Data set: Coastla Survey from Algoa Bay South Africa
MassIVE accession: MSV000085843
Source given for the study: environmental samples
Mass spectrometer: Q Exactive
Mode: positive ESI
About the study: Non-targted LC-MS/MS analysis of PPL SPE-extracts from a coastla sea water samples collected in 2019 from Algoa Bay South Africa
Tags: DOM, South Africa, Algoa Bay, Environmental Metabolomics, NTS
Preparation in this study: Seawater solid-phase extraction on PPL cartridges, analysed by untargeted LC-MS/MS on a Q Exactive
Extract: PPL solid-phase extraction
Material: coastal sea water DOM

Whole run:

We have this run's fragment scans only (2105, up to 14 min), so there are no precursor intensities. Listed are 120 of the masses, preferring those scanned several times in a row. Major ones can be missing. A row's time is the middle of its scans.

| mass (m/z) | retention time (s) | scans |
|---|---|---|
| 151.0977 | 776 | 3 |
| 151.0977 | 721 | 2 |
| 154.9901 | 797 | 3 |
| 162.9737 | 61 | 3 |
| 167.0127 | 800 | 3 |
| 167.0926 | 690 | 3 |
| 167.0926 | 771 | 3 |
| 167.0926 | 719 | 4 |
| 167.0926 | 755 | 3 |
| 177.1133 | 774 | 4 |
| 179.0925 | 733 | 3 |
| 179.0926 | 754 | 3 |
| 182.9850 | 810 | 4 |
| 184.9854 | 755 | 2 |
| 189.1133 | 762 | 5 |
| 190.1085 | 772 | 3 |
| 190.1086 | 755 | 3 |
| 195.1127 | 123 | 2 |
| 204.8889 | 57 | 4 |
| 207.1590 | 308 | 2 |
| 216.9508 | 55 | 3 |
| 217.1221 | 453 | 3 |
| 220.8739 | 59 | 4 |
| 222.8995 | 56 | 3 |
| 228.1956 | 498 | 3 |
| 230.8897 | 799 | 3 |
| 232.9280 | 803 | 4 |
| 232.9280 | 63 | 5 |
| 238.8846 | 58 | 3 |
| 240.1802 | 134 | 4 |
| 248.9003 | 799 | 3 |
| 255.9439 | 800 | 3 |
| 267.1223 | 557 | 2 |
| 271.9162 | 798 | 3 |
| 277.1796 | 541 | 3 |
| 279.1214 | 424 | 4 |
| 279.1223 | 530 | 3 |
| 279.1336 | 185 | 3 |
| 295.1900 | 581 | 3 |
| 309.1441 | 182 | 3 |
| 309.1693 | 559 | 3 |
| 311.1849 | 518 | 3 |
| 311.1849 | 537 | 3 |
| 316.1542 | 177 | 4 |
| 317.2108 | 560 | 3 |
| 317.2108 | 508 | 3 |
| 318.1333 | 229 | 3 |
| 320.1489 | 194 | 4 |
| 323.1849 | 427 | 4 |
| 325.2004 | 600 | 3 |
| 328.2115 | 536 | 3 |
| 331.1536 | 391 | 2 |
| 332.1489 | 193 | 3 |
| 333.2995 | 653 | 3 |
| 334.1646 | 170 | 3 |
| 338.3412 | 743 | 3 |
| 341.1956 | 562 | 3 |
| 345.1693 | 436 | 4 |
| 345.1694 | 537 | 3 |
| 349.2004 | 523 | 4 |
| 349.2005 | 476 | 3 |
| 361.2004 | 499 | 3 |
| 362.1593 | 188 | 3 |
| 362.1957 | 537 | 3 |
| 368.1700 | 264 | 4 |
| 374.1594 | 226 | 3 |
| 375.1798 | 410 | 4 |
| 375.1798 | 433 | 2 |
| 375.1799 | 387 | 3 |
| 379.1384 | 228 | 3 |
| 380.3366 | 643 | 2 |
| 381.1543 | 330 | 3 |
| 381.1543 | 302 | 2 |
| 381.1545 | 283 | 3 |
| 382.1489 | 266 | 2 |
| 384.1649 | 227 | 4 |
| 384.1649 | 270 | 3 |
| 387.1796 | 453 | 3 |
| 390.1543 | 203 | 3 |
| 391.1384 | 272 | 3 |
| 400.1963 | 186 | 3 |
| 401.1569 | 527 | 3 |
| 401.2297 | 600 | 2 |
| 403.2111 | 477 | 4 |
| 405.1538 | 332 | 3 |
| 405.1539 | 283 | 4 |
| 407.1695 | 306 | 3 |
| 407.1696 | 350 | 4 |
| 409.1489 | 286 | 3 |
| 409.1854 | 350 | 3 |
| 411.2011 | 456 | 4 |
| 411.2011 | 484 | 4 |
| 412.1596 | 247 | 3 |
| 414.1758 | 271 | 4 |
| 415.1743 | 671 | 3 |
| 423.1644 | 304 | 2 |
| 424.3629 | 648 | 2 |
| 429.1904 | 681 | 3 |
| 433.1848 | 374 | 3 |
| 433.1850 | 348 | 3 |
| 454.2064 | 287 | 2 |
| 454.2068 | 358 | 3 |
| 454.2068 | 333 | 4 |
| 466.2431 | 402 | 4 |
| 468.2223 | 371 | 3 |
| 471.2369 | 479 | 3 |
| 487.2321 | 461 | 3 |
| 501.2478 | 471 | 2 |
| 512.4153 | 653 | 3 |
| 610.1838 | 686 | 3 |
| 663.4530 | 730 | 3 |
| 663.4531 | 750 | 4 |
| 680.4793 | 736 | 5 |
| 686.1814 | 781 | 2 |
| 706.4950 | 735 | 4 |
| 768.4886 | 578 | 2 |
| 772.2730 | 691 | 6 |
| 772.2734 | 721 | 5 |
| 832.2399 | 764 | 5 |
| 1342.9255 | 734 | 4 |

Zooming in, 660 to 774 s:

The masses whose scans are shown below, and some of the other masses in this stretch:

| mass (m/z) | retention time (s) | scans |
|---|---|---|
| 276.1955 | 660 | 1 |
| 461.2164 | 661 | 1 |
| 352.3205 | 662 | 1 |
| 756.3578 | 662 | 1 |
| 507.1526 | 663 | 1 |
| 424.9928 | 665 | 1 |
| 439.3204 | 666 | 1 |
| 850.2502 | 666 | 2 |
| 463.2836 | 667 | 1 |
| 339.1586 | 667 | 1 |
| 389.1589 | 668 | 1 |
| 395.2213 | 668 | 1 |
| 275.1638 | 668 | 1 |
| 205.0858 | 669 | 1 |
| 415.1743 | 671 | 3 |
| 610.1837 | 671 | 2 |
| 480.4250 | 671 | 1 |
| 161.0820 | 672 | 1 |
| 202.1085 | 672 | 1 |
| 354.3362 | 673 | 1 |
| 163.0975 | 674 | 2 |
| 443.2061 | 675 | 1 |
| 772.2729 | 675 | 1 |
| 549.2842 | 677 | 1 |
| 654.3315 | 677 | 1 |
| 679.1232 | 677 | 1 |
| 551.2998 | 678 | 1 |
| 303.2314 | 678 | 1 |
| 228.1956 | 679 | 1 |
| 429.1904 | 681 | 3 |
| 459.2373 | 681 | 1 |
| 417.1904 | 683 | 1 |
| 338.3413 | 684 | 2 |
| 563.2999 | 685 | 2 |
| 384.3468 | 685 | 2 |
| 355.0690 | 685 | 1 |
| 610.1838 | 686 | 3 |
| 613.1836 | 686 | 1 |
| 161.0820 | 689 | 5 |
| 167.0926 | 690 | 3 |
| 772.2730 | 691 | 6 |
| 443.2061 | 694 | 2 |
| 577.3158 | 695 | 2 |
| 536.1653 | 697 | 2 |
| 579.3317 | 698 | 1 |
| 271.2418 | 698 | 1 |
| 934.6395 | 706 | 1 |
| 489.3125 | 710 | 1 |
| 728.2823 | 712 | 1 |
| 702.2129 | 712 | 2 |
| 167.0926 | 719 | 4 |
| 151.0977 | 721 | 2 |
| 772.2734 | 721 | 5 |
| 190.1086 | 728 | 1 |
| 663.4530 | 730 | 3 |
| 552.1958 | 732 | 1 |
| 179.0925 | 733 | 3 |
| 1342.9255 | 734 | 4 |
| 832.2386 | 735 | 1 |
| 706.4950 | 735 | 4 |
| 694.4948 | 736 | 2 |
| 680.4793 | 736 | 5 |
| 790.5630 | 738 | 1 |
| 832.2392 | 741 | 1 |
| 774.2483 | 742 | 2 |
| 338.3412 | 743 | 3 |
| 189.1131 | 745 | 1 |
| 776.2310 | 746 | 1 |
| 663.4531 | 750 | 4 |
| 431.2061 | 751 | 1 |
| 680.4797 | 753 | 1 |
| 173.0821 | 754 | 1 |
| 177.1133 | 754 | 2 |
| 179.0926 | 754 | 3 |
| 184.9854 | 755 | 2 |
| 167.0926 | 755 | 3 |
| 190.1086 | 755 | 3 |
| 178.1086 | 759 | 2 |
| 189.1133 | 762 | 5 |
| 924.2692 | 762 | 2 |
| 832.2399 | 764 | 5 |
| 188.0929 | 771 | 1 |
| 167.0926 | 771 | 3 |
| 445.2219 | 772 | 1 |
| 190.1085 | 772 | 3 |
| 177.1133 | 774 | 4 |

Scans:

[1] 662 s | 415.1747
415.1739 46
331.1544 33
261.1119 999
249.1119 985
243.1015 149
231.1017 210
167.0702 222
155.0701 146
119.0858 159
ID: Ion formula C23H27O7+; adduct and structure open. Estimated probability 1.00.
Assigned peaks: m/z 415.1739 C23H27O7+ precursor; m/z 261.1119 C15H17O4+; m/z 249.1119 C14H17O4+; m/z 243.1015 C15H15O3+; m/z 231.1017 C14H15O3+; m/z 167.0702 C9H11O3+; m/z 155.0701 C8H11O3+; m/z 119.0858 C9H11+

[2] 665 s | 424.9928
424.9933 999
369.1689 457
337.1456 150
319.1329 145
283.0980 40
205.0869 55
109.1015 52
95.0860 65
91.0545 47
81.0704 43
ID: Small ions: 109.1015 C8H13+, 95.0860 C7H11+, 91.0545 C7H7+, 81.0704 C6H9+.

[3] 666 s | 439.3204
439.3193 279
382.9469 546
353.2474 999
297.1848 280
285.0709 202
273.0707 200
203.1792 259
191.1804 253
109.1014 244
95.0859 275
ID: Ion formula C29H43O3+; adduct and structure open. A better scan would help confirm this. Estimated probability 0.90.
Assigned peaks: m/z 439.3193 C29H43O3+ precursor; m/z 353.2474 C24H33O2+ (C5H10O lost); m/z 297.1848 C20H25O2+; m/z 203.1792 C15H23+; m/z 191.1804 C14H23+; m/z 109.1014 C8H13+; m/z 95.0859 C7H11+

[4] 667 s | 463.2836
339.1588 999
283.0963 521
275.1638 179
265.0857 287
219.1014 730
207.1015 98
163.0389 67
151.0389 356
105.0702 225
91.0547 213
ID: Likely formula C30H38O4 ([M+H]+, ion C30H39O4+). Estimated probability 0.94.
Chance of each structure for C30H38O4 [M+H]+: Helilupolone, CC(C)=CCC1=C(O)C(CC=C(C)C)(CC=C(C)C)C(=O)C(C(=O)CCc2ccccc2)=C1O 17%; none of these 83%
Assigned peaks: m/z 339.1588 C21H23O4+; m/z 283.0963 C17H15O4+; m/z 275.1638 C17H23O3+; m/z 265.0857 C17H13O3+; m/z 219.1014 C13H15O3+; m/z 207.1015 C12H15O3+; m/z 163.0389 C9H7O3+; m/z 151.0389 C8H7O3+; m/z 105.0702 C8H9+; m/z 91.0547 C7H7+

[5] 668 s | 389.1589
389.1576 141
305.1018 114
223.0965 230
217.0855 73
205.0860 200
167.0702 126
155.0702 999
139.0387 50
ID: Ion formula C21H25O7+; adduct and structure open. Estimated probability 1.00.
Assigned peaks: m/z 389.1576 C21H25O7+ precursor; m/z 305.1018 C16H17O6+ (C5H8O lost); m/z 223.0965 C12H15O4+; m/z 217.0855 C13H13O3+; m/z 205.0860 C12H13O3+; m/z 167.0702 C9H11O3+; m/z 155.0702 C8H11O3+; m/z 139.0387 C7H7O3+

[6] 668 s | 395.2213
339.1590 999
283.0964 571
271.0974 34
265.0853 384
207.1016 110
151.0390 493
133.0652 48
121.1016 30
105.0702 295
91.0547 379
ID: Ion formula C25H31O4+; adduct and structure open. Estimated probability 1.00. Class: Linear 1,3-diarylpropanoids.
Assigned peaks: m/z 339.1590 C21H23O4+ (C4H8 lost); m/z 283.0964 C17H15O4+; m/z 207.1016 C12H15O3+; m/z 151.0390 C8H7O3+; m/z 133.0652 C9H9O+; m/z 105.0702 C8H9+; m/z 91.0547 C7H7+

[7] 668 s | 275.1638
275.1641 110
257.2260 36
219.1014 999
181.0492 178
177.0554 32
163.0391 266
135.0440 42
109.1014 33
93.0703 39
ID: Tentative composition C17H23O3+. Estimated probability 0.80.
Assigned peaks: m/z 275.1641 C17H23O3+ precursor; m/z 219.1014 C13H15O3+ (C4H8 lost); m/z 163.0391 C9H7O3+; m/z 135.0440 C8H7O2+

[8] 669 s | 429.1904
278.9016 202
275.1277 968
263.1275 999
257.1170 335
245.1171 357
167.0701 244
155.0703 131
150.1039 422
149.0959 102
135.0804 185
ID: Ion formula C24H29O7+; adduct and structure open. Estimated probability 1.00.
Assigned peaks: m/z 275.1277 C16H19O4+; m/z 263.1275 C15H19O4+; m/z 257.1170 C16H17O3+; m/z 245.1171 C15H17O3+; m/z 167.0701 C9H11O3+; m/z 155.0703 C8H11O3+; m/z 150.1039 C10H14O+•; m/z 149.0959 C10H13O+

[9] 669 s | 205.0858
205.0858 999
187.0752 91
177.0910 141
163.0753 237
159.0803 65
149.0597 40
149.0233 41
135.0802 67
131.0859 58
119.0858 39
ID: Ion formula C12H13O3+; adduct and structure open. Estimated probability 1.00.
Assigned peaks: m/z 205.0858 C12H13O3+ precursor; m/z 187.0752 C12H11O2+ (H2O lost); m/z 177.0910 C11H13O2+ (CO lost); m/z 163.0753 C10H11O2+ (C2H2O lost); m/z 159.0803 C11H11O+ (CH2O2 lost); m/z 149.0597 C9H9O2+ (C3H4O lost); m/z 149.0233 C8H5O3+ (C4H8 lost); m/z 131.0859 C10H11+ (C2H2O3 lost); m/z 119.0858 C9H11+ (C3H2O3 lost)

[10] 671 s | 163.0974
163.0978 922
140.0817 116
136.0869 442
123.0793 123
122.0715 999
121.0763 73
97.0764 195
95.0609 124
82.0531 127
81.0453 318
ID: Ion formula C8H11N4+; adduct and structure open. Estimated probability 1.00.
Assigned peaks: m/z 163.0978 C8H11N4+ precursor; m/z 136.0869 C7H10N3+ (HCN lost); m/z 123.0793 C6H9N3+•; m/z 122.0715 C6H8N3+ (C2H3N lost); m/z 121.0763 C7H9N2+ (CH2N2 lost); m/z 97.0764 C5H9N2+ (C3H2N2 lost); m/z 95.0609 C5H7N2+ (C3H4N2 lost); m/z 81.0453 C4H5N2+ (C4H6N2 lost)

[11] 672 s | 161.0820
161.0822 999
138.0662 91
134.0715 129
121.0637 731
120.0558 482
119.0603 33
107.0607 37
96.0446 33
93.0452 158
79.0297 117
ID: Ion formula C8H9N4+; adduct and structure open. Estimated probability 1.00.
Assigned peaks: m/z 161.0822 C8H9N4+ precursor; m/z 134.0715 C7H8N3+ (HCN lost); m/z 121.0637 C6H7N3+•; m/z 120.0558 C6H6N3+ (C2H3N lost); m/z 119.0603 C7H7N2+ (CH2N2 lost); m/z 107.0607 C6H7N2+ (C2H2N2 lost); m/z 93.0452 C5H5N2+ (C3H4N2 lost); m/z 79.0297 C4H3N2+ (C4H6N2 lost)

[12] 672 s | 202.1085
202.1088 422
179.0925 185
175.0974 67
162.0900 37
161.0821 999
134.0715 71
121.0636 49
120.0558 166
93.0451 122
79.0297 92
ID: Ion formula C10H12N5+; adduct and structure open. Estimated probability 0.99.
Assigned peaks: m/z 202.1088 C10H12N5+ precursor; m/z 175.0974 C9H11N4+ (HCN lost); m/z 161.0821 C8H9N4+ (C2H3N lost); m/z 134.0715 C7H8N3+ (C3H4N2 lost); m/z 120.0558 C6H6N3+ (C4H6N2 lost); m/z 93.0451 C5H5N2+; m/z 79.0297 C4H3N2+

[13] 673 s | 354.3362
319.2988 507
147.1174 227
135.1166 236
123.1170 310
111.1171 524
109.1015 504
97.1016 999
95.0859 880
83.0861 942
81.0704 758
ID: Ion formula C22H44NO2+; adduct and structure open. Estimated probability 0.96.
Assigned peaks: m/z 147.1174 C11H15+; m/z 135.1166 C10H15+; m/z 123.1170 C9H15+; m/z 111.1171 C8H15+; m/z 109.1015 C8H13+; m/z 97.1016 C7H13+; m/z 95.0859 C7H11+; m/z 83.0861 C6H11+; m/z 81.0704 C6H9+

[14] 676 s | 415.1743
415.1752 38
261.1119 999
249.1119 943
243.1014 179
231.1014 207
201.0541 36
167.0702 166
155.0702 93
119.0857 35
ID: Ion formula C23H27O7+; adduct and structure open. Estimated probability 1.00.
Assigned peaks: m/z 415.1752 C23H27O7+ precursor; m/z 261.1119 C15H17O4+; m/z 249.1119 C14H17O4+; m/z 243.1014 C15H15O3+; m/z 231.1014 C14H15O3+; m/z 167.0702 C9H11O3+; m/z 155.0702 C8H11O3+

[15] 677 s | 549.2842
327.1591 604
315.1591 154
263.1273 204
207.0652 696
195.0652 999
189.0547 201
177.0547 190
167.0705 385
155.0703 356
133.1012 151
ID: Candidate ion formulas, none certain: C33H41O7+ 0.77; C27H42N4O6P+ 0.11. Assuming C33H41O7+: peaks explained: 327.1591 C20H23O4+, 315.1591 C19H23O4+, 263.1273 C15H19O4+, 207.0652 C11H11O4+, 195.0652 C10H11O4+, 189.0547 C11H9O3+, 177.0547 C10H9O3+, 167.0705 C9H11O3+, 155.0703 C8H11O3+, 133.1012 C10H13+.

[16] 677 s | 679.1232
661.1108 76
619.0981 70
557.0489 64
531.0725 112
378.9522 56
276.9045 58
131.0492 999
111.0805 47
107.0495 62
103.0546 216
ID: Level 4: C26H30BrF3N4O9 | [M+H]+.
Assigned peaks: m/z 661.1108 C26H29BrF3N4O8+ (H2O lost); m/z 131.0492 C9H7O+; m/z 111.0805 C7H11O+

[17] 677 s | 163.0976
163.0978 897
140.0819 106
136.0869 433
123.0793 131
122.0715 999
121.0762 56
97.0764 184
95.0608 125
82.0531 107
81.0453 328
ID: Ion formula C8H11N4+; adduct and structure open. Estimated probability 1.00.
Assigned peaks: m/z 163.0978 C8H11N4+ precursor; m/z 136.0869 C7H10N3+ (HCN lost); m/z 123.0793 C6H9N3+•; m/z 122.0715 C6H8N3+ (C2H3N lost); m/z 121.0762 C7H9N2+ (CH2N2 lost); m/z 97.0764 C5H9N2+ (C3H2N2 lost); m/z 95.0608 C5H7N2+ (C3H4N2 lost); m/z 81.0453 C4H5N2+ (C4H6N2 lost)

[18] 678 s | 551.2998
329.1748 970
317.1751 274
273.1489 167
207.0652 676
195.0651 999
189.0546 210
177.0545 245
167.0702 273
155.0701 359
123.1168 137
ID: Tentative composition C33H43O7+. Estimated probability 0.83.
Assigned peaks: m/z 329.1748 C20H25O4+; m/z 317.1751 C19H25O4+; m/z 273.1489 C17H21O3+; m/z 207.0652 C11H11O4+; m/z 195.0651 C10H11O4+; m/z 189.0546 C11H9O3+; m/z 177.0545 C10H9O3+; m/z 167.0702 C9H11O3+; m/z 155.0701 C8H11O3+; m/z 123.1168 C9H15+

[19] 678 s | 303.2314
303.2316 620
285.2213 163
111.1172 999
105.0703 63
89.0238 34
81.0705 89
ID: Ion formula C20H31O2+; adduct and structure open. Estimated probability 1.00.
Assigned peaks: m/z 303.2316 C20H31O2+ precursor; m/z 285.2213 C20H29O+ (H2O lost); m/z 111.1172 C8H15+; m/z 105.0703 C8H9+; m/z 81.0705 C6H9+

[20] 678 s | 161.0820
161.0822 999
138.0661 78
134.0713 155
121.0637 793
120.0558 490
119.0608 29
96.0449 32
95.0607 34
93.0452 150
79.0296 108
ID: Ion formula C8H9N4+; adduct and structure open. Estimated probability 1.00.
Assigned peaks: m/z 161.0822 C8H9N4+ precursor; m/z 134.0713 C7H8N3+ (HCN lost); m/z 121.0637 C6H7N3+•; m/z 120.0558 C6H6N3+ (C2H3N lost); m/z 95.0607 C5H7N2+ (C3H2N2 lost); m/z 93.0452 C5H5N2+ (C3H4N2 lost); m/z 79.0296 C4H3N2+ (C4H6N2 lost)

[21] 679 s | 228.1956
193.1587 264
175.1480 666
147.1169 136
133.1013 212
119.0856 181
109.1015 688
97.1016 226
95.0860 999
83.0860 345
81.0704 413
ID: Ion formula C13H26NO2+; adduct and structure open. Estimated probability 1.00. Class: Fatty Acyls.
Assigned peaks: m/z 193.1587 C13H21O+ (H2O + NH3 lost); m/z 175.1480 C13H19+ (2 H2O + NH3 lost); m/z 147.1169 C11H15+; m/z 133.1013 C10H13+; m/z 119.0856 C9H11+; m/z 109.1015 C8H13+; m/z 97.1016 C7H13+; m/z 95.0860 C7H11+; m/z 83.0860 C6H11+; m/z 81.0704 C6H9+

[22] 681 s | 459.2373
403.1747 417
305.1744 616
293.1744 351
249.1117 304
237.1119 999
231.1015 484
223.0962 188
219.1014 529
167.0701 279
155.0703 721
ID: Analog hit: Arzanol | CCc1oc(=O)c(Cc2c(O)c(CC=C(C)C)c(O)c(C(C)=O)c2O)c(O)c1C | [M+H]+ | delta +56.0626 | +C4H8. That gives C26H34O7 ([M+H]+). The formula is firmer than the structure.
Assigned peaks: m/z 403.1747 C22H27O7+ (C4H8 lost); m/z 305.1744 C18H25O4+; m/z 293.1744 C17H25O4+; m/z 249.1117 C14H17O4+; m/z 237.1119 C13H17O4+; m/z 231.1015 C14H15O3+; m/z 219.1014 C13H15O3+; m/z 167.0701 C9H11O3+; m/z 155.0703 C8H11O3+

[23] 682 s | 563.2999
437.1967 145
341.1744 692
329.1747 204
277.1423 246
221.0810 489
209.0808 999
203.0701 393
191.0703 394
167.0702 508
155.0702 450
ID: Likely formula C34H42O7 ([M+H]+, ion C34H43O7+). Estimated probability 0.75.
Assigned peaks: m/z 437.1967 C26H29O6+; m/z 341.1744 C21H25O4+; m/z 329.1747 C20H25O4+; m/z 221.0810 C12H13O4+; m/z 209.0808 C11H13O4+; m/z 203.0701 C12H11O3+; m/z 191.0703 C11H11O3+; m/z 167.0702 C9H11O3+; m/z 155.0702 C8H11O3+

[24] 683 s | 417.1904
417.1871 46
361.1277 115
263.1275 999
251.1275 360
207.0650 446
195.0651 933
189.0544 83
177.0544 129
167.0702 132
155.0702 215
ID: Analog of Arzanol (CCc1oc(=O)c(Cc2c(O)c(CC=C(C)C)c(O)c(C(C)=O)c2O)c(O)c1C); mass difference +14.0157, +CH2. Ion C23H29O7+, neutral C23H28O7. The formula is firmer than the structure.
Assigned peaks: m/z 417.1871 C23H29O7+ precursor; m/z 361.1277 C19H21O7+ (C4H8 lost); m/z 263.1275 C15H19O4+; m/z 251.1275 C14H19O4+; m/z 207.0650 C11H11O4+; m/z 195.0651 C10H11O4+; m/z 167.0702 C9H11O3+; m/z 155.0702 C8H11O3+

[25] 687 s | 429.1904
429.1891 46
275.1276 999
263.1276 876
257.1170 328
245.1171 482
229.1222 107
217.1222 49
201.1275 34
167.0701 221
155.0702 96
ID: Ion formula C24H29O7+; adduct and structure open. Estimated probability 1.00.
Assigned peaks: m/z 429.1891 C24H29O7+ precursor; m/z 275.1276 C16H19O4+; m/z 263.1276 C15H19O4+; m/z 257.1170 C16H17O3+; m/z 245.1171 C15H17O3+; m/z 229.1222 C15H17O2+; m/z 217.1222 C14H17O2+; m/z 167.0701 C9H11O3+; m/z 155.0702 C8H11O3+

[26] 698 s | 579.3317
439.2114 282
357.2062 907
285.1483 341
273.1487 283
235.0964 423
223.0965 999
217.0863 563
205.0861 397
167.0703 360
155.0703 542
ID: Candidate ion formulas, none certain: C35H47O7+ 0.63. Assuming C35H47O7+: fragment formulas: 439.2114 C26H31O6+, 357.2062 C22H29O4+, 285.1483 C18H21O3+, 273.1487 C17H21O3+, 235.0964 C13H15O4+, 223.0965 C12H15O4+, 217.0863 C13H13O3+, 205.0861 C12H13O3+, 167.0703 C9H11O3+, 155.0703 C8H11O3+.

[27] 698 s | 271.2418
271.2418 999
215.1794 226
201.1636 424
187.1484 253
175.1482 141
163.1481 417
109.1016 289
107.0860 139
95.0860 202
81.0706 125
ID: Ion formula C20H31+; adduct and structure open. Estimated probability 1.00.
Assigned peaks: m/z 271.2418 C20H31+ precursor; m/z 215.1794 C16H23+ (C4H8 lost); m/z 201.1636 C15H21+ (C5H10 lost); m/z 187.1484 C14H19+ (C6H12 lost); m/z 175.1482 C13H19+ (C7H12 lost); m/z 163.1481 C12H19+; m/z 109.1016 C8H13+; m/z 107.0860 C8H11+; m/z 95.0860 C7H11+; m/z 81.0706 C6H9+

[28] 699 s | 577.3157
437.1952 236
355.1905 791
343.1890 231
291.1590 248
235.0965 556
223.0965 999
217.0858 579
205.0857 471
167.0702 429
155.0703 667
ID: Candidate ion formulas, none certain: C35H45O7+ 0.72. Assuming C35H45O7+: peaks explained: 437.1952 C26H29O6+, 355.1905 C22H27O4+, 291.1590 C17H23O4+, 235.0965 C13H15O4+, 223.0965 C12H15O4+, 217.0858 C13H13O3+, 205.0857 C12H13O3+, 167.0702 C9H11O3+, 155.0703 C8H11O3+.

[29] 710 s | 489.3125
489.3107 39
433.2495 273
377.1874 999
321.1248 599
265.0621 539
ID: Likely formula C29H45O4P ([M+H]+, ion C29H46O4P+). Estimated probability 0.95. Class: Organic phosphoric acids and derivatives.
Assigned peaks: m/z 489.3107 C29H46O4P+ precursor; m/z 433.2495 C25H38O4P+ (C4H8 lost); m/z 377.1874 C21H30O4P+; m/z 321.1248 C17H22O4P+; m/z 265.0621 C13H14O4P+

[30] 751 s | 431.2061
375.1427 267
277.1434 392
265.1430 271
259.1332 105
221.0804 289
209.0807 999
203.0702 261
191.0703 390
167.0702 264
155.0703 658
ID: [M+H]+ of C24H30O7, probably CCc1oc(=O)c(Cc2c(O)c(CC=C(C)C)c(O)c(C(=O)C(C)C)c2O)c(O)c1C. Estimated probability 0.74. Class: Organooxygen compounds.
Chance of each structure for C24H30O7 [M+H]+: CCc1oc(=O)c(Cc2c(O)c(CC=C(C)C)c(O)c(C(=O)C(C)C)c2O)c(O)c1C 74%; none of these 26%
Assigned peaks: m/z 277.1434 C16H21O4+ (piece *Cc1c(O)c(CC=C(C)C)c(O)c(C(=O)C(C)C)c1O); m/z 265.1430 C15H21O4+ (piece *c1c(O)c(CC=C(C)C)c(O)c(C(=O)C(C)C)c1O); m/z 259.1332 C16H19O3+; m/z 221.0804 C12H13O4+; m/z 209.0807 C11H13O4+; m/z 203.0702 C12H11O3+; m/z 191.0703 C11H11O3+; m/z 167.0702 C9H11O3+ (piece *Cc1c(O)c(C)c(CC)oc1=O); m/z 155.0703 C8H11O3+ (piece *c1c(O)c(C)c(CC)oc1=O)

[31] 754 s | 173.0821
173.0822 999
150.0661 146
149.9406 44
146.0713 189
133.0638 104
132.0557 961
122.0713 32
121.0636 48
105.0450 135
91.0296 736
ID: Ion formula C9H9N4+; adduct and structure open. Estimated probability 0.96.
Assigned peaks: m/z 173.0822 C9H9N4+ precursor; m/z 146.0713 C8H8N3+ (HCN lost); m/z 133.0638 C7H7N3+•; m/z 132.0557 C7H6N3+ (C2H3N lost); m/z 105.0450 C6H5N2+ (C3H4N2 lost); m/z 91.0296 C5H3N2+ (C4H6N2 lost)

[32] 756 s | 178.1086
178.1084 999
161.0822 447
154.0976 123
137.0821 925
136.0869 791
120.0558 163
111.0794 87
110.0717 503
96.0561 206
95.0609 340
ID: Ion formula C8H12N5+; adduct and structure open. Estimated probability 1.00.
Assigned peaks: m/z 178.1084 C8H12N5+ precursor; m/z 161.0822 C8H9N4+ (NH3 lost); m/z 137.0821 C6H9N4+ (C2H3N lost); m/z 136.0869 C7H10N3+ (CH2N2 lost); m/z 120.0558 C6H6N3+ (C2H6N2 lost); m/z 110.0717 C5H8N3+ (C3H4N2 lost); m/z 96.0561 C4H6N3+ (C4H6N2 lost); m/z 95.0609 C5H7N2+ (C3H5N3 lost)

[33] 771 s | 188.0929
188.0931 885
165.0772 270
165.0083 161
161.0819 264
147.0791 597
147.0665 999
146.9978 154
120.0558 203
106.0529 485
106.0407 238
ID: Ion formula C9H10N5+; adduct and structure open. Estimated probability 0.98.
Assigned peaks: m/z 188.0931 C9H10N5+ precursor; m/z 161.0819 C8H9N4+ (HCN lost); m/z 147.0791 C8H9N3+•; m/z 147.0665 C7H7N4+ (C2H3N lost); m/z 120.0558 C6H6N3+ (C3H4N2 lost); m/z 106.0529 C6H6N2+•; m/z 106.0407 C5H4N3+ (C4H6N2 lost)

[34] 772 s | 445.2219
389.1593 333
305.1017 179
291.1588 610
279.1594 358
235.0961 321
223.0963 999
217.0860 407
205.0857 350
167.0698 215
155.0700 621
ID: Tentatively CCc1oc(=O)c(Cc2c(O)c(CC=C(C)C)c(O)c(C(=O)C(C)CC)c2O)c(O)c1C (C25H32O7, [M+H]+). Estimated probability 0.53. Class: Organooxygen compounds.
Chance of each structure for C25H32O7 [M+H]+: CCc1oc(=O)c(Cc2c(O)c(CC=C(C)C)c(O)c(C(=O)C(C)CC)c2O)c(O)c1C 53%; CCc1oc(=O)c(Cc2c(O)c3c(c(C(=O)C(C)CC)c2O)OC(C)(C)CC3)c(O)c1C 3%; none of these 44%
Assigned peaks: m/z 389.1593 C21H25O7+ (C4H8 lost); m/z 305.1017 C16H17O6+; m/z 291.1588 C17H23O4+; m/z 279.1594 C16H23O4+; m/z 235.0961 C13H15O4+; m/z 223.0963 C12H15O4+; m/z 217.0860 C13H13O3+; m/z 205.0857 C12H13O3+; m/z 167.0698 C9H11O3+; m/z 155.0700 C8H11O3+

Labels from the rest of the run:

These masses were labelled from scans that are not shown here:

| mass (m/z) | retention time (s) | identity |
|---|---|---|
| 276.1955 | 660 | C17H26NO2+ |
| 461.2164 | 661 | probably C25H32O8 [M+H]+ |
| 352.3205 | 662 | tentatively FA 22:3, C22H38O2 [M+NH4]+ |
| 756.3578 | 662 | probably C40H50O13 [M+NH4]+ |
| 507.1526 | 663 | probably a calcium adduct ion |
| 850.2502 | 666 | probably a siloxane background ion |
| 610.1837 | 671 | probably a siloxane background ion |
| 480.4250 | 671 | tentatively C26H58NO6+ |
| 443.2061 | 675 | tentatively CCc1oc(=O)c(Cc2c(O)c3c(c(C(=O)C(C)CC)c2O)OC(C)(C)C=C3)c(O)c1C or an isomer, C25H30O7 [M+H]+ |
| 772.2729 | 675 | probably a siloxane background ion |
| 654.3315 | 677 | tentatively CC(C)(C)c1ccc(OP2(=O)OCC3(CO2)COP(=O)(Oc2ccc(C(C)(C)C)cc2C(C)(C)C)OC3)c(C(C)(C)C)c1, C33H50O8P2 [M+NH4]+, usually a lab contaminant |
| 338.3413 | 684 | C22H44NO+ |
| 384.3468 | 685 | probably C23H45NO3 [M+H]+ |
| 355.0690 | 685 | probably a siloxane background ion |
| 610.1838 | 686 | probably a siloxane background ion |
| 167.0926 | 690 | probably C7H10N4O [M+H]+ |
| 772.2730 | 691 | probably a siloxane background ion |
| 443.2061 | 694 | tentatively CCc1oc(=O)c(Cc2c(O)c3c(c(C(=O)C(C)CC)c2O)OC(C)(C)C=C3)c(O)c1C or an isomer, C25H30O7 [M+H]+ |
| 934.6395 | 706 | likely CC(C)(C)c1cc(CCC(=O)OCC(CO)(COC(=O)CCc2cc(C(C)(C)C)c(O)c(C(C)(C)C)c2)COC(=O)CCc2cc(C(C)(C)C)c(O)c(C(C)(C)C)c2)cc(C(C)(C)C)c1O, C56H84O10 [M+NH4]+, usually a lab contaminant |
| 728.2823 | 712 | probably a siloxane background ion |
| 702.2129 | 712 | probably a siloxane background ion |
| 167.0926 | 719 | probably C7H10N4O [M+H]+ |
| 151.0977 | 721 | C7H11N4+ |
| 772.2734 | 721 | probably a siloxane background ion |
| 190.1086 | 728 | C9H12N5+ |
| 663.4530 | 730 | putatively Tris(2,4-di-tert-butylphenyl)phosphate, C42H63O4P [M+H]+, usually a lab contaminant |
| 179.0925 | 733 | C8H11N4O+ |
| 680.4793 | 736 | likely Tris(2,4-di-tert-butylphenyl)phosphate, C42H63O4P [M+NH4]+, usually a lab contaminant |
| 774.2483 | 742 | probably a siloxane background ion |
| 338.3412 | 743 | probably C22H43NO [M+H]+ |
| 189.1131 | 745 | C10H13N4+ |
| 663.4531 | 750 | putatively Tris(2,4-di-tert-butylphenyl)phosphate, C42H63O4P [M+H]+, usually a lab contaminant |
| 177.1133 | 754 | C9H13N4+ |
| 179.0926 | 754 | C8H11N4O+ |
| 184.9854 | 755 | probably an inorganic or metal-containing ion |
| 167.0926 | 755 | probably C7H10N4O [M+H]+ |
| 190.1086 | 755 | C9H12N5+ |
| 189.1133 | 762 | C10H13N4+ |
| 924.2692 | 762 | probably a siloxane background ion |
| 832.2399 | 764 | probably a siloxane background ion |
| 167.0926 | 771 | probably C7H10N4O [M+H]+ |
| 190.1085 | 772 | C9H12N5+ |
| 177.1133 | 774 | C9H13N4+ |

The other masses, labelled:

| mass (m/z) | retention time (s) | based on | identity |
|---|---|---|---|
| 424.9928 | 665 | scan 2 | unknown |
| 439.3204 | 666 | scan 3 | probably C29H43O3+ |
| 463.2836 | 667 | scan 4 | probably C30H38O4 [M+H]+ |
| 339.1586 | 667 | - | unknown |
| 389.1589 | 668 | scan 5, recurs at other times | C21H25O7+ (perhaps background, or a peak's tail) |
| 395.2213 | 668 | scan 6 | C25H31O4+ |
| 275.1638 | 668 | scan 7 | tentatively C17H23O3+ |
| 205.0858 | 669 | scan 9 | C12H13O3+ |
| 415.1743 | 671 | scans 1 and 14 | C23H27O7+ |
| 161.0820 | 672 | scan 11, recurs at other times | C8H9N4+ (perhaps background, or a peak's tail) |
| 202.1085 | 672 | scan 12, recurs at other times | C10H12N5+ (perhaps background, or a peak's tail) |
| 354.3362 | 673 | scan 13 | C22H44NO2+ |
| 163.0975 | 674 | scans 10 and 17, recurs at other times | C8H11N4+ (perhaps background, or a peak's tail) |
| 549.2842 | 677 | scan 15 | unknown |
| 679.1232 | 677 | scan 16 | probably C26H30BrF3N4O9 [M+H]+ |
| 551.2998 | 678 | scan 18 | tentatively C33H43O7+ |
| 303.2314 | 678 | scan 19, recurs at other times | C20H31O2+ (perhaps background, or a peak's tail) |
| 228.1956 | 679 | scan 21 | C13H26NO2+ |
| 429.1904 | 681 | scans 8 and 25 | C24H29O7+ |
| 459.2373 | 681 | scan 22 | probably C26H34O7 [M+H]+ |
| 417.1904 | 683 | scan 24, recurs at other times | C23H29O7+ (perhaps background, or a peak's tail) |
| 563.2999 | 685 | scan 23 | probably C34H42O7 [M+H]+ |
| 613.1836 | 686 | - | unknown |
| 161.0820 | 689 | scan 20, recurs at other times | C8H9N4+ (perhaps background, or a peak's tail) |
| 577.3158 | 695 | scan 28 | unknown |
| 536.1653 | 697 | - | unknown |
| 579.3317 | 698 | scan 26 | unknown |
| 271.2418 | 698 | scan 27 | C20H31+ |
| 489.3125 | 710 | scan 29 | probably C29H45O4P [M+H]+ |
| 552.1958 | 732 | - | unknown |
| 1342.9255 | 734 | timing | probably [2M+NH4]+ of the molecule that gives 663.4530 (putatively Tris(2,4-di-tert-butylphenyl)phosphate), usually a lab contaminant |
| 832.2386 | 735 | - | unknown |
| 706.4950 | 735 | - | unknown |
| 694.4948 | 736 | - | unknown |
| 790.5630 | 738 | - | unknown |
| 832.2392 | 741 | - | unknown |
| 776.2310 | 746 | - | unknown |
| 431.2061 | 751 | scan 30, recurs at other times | likely CCc1oc(=O)c(Cc2c(O)c(CC=C(C)C)c(O)c(C(=O)C(C)C)c2O)c(O)c1C, C24H30O7 [M+H]+ (perhaps background, or a peak's tail) |
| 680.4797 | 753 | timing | probably [M+NH4]+ of the molecule that gives 663.4531 (putatively Tris(2,4-di-tert-butylphenyl)phosphate), usually a lab contaminant |
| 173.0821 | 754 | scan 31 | C9H9N4+ |
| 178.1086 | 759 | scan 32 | C8H12N5+ |
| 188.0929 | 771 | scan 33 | C9H10N5+ |
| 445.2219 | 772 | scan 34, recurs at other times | tentatively CCc1oc(=O)c(Cc2c(O)c(CC=C(C)C)c(O)c(C(=O)C(C)CC)c2O)c(O)c1C, C25H32O7 [M+H]+ (perhaps background, or a peak's tail) |

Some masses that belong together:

- At 730 s, 2 masses probably come from one molecule, putatively Tris(2,4-di-tert-butylphenyl)phosphate (C42H63O4P), usually a lab contaminant: 663.4530 [M+H]+ and 1342.9255 [2M+NH4]+.
- At 750 s, 2 masses probably come from one molecule, putatively Tris(2,4-di-tert-butylphenyl)phosphate (C42H63O4P), usually a lab contaminant: 663.4531 [M+H]+ and 680.4797 [M+NH4]+.